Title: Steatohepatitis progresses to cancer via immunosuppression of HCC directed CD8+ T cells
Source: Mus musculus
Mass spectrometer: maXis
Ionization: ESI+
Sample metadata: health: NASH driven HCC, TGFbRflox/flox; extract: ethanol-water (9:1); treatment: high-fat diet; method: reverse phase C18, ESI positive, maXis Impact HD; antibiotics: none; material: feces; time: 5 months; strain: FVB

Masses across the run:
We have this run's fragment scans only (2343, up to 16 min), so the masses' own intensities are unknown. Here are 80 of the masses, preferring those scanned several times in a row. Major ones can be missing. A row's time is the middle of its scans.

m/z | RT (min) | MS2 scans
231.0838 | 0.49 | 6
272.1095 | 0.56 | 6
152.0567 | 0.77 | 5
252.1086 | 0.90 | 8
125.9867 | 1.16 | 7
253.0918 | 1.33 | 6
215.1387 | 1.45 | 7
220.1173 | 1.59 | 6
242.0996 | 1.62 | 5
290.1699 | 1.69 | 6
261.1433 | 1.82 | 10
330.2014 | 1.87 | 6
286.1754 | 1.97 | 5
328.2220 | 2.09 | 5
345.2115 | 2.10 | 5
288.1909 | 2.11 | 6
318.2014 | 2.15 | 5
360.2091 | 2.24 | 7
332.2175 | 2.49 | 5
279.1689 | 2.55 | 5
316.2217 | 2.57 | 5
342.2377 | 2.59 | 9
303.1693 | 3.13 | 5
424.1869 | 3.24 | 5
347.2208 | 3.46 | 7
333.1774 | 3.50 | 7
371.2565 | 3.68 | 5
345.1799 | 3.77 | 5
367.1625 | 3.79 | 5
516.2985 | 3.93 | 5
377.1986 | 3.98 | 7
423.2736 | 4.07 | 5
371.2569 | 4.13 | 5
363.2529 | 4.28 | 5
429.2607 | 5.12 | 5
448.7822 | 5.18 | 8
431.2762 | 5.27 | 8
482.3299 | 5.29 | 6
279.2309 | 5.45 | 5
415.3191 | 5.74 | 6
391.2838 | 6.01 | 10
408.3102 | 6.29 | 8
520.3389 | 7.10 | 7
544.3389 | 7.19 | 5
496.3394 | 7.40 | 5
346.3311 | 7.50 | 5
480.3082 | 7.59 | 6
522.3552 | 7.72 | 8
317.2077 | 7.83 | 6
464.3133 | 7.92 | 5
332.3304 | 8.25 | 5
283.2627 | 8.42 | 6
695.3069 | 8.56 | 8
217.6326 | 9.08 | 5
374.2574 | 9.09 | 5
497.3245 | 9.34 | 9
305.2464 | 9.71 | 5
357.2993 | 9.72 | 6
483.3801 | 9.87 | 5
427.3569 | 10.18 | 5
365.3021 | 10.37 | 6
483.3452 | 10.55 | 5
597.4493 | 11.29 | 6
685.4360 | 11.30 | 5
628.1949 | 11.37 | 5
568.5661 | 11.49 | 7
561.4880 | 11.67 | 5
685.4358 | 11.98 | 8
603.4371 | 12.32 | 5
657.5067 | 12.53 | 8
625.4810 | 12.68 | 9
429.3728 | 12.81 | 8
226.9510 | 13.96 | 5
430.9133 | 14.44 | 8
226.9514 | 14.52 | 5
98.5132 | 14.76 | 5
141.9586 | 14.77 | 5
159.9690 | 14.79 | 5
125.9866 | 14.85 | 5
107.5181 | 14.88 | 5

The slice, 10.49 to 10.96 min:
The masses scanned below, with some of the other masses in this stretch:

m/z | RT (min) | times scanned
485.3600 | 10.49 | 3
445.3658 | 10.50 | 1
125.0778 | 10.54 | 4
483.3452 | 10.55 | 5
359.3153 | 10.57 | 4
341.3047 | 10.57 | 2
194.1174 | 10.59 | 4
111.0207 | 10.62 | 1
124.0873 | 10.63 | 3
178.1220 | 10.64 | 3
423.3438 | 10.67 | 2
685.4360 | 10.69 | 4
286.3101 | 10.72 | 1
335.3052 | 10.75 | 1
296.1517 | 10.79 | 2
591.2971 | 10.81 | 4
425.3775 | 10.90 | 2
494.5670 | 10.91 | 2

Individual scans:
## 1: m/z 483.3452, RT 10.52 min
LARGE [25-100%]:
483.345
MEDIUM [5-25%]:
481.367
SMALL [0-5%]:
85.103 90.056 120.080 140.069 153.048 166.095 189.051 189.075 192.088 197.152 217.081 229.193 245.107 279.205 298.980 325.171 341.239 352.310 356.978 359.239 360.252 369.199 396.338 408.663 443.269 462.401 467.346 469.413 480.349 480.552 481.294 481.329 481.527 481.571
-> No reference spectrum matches. Formula: undetermined. Low-mass fragments fit 120.080 C8H10N+, 90.056 C3H8NO2+.

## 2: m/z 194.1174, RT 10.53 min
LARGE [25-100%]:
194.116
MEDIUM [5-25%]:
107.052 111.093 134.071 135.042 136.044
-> The ion is C11H16NO2+. A better scan would help confirm this.

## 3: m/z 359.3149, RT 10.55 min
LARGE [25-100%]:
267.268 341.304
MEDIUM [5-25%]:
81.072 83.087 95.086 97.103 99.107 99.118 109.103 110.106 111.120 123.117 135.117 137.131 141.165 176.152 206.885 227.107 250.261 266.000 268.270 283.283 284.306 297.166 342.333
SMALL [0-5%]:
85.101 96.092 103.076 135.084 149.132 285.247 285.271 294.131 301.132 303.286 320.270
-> Tentatively the lipid MG 18:0 (C21H42O4, [M+H]+). Confidence 0.58.
Peaks: 85.101 C6H13+ | 95.086 C7H11+ | 103.076 C5H11O2+ | 123.117 C9H15+ | 135.117 C10H15+ | 149.132 C11H17+ | 267.268 C18H35O+ loss of C3H8O3 | 341.304 C21H41O3+ loss of H2O

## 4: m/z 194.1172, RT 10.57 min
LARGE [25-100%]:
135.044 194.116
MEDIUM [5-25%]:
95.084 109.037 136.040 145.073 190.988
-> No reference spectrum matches. Tentative formulas, best first: C11H16NO2+ 0.27. Precursor loses C3H9N to 135.044.

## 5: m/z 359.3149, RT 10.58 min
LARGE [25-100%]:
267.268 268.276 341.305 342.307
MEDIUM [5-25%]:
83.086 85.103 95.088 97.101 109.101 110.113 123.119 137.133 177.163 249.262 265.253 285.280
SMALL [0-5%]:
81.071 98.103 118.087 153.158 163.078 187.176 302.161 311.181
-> Likely the lipid MG 18:0 (C21H42O4, [M+H]+). Confidence 0.75.
Peaks: 83.086 C6H11+ | 97.101 C7H13+ | 109.101 C8H13+ | 137.133 C10H17+ | 177.163 C13H21+ | 265.253 C18H33O+ | 267.268 C18H35O+ loss of C3H8O3 | 285.280 C18H37O2+ loss of C3H6O2 | 341.305 C21H41O3+ loss of H2O

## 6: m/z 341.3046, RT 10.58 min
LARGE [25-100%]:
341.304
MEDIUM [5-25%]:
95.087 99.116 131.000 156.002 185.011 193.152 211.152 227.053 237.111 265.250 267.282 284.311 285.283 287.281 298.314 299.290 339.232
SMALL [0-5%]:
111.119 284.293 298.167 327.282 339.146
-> Tentative composition C21H41O3+.

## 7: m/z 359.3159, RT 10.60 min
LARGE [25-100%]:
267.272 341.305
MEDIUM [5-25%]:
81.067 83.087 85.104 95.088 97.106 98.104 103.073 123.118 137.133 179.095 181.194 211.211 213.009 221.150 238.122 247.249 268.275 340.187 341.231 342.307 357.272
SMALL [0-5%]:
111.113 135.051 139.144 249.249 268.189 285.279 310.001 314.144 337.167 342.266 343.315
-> The ion is C21H43O4+. A better scan would help confirm this.

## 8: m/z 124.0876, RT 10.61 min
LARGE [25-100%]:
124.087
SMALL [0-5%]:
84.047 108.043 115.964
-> Tentative composition C6H10N3+. A better scan would help confirm this.

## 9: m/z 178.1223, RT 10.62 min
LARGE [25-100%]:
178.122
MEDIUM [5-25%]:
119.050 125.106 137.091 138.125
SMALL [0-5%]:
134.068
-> The ion is C11H16NO+.

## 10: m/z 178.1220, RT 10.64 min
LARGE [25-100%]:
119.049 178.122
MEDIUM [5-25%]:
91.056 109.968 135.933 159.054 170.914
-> The ion is C11H16NO+. A better scan would help confirm this.

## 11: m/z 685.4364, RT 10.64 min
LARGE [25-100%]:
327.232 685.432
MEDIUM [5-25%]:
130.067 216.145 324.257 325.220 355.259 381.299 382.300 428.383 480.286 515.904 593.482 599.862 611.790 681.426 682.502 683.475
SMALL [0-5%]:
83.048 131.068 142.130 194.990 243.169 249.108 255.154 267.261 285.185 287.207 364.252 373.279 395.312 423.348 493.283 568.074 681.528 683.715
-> Tentative composition C42H63NaO4P+. Another ion of the same compound would help confirm this.

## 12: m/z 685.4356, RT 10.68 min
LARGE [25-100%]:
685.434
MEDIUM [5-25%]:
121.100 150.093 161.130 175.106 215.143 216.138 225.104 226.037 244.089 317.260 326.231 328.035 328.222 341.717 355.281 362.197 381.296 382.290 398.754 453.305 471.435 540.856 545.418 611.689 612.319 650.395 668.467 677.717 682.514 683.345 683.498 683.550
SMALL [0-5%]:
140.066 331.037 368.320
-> Tentative composition C42H63NaO4P+. Another ion of the same compound would help confirm this.

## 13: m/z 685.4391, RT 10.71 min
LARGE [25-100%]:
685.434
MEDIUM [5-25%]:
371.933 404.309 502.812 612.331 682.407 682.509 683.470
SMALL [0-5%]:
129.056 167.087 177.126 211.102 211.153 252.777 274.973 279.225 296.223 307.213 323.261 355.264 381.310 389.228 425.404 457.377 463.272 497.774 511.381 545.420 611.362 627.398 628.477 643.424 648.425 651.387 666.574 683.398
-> Tentative composition C42H63NaO4P+. Another ion of the same compound would help confirm this.

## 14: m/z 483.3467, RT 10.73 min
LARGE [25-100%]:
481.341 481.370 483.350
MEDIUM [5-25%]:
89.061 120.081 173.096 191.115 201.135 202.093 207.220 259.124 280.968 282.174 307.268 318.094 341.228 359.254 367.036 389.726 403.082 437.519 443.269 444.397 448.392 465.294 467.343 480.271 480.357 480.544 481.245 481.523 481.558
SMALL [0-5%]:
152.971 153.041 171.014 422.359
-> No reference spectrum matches. Formula: undetermined. Low-mass fragments fit 120.081 C8H10N+, 89.061 C4H9O2+. Commonly read as 120.081 (phenylalanine immonium), 89.061 (polyethylene glycol unit), though other structures fit.

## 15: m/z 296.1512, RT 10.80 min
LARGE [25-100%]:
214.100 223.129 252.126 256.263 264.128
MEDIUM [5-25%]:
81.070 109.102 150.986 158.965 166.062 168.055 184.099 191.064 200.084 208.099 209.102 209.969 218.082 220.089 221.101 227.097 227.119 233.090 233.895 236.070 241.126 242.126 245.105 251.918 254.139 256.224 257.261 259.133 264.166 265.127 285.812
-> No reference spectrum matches. Formula: undetermined. Low-mass fragments fit 109.102 C8H13+, 81.070 C6H9+.

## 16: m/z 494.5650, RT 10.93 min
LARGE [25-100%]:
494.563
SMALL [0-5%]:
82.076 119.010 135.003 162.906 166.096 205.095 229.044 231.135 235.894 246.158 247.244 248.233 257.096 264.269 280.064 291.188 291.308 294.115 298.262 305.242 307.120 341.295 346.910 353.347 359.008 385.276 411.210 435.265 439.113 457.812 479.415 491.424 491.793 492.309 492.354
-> Tentative composition C34H72N+.

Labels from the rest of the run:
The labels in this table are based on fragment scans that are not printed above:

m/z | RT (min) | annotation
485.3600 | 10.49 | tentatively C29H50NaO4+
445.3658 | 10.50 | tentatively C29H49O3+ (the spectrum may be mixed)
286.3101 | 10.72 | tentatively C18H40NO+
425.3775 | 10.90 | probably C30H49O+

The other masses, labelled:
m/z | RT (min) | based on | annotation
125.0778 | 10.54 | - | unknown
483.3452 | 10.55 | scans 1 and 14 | unknown
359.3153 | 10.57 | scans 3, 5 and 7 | likely MG 18:0, C21H42O4 [M+H]+
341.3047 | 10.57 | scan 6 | tentatively C21H41O3+
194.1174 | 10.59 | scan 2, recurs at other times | probably C11H16NO2+ (perhaps background, or a peak's tail)
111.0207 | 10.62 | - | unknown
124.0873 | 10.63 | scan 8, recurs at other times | tentatively C6H10N3+ (perhaps background, or a peak's tail)
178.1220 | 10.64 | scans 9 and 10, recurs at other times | probably C11H16NO+ (perhaps background, or a peak's tail)
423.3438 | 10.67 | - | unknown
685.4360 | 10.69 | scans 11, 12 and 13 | tentatively C42H63NaO4P+
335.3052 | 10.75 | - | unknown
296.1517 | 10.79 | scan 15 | unknown
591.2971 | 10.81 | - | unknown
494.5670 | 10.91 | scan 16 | tentatively C34H72N+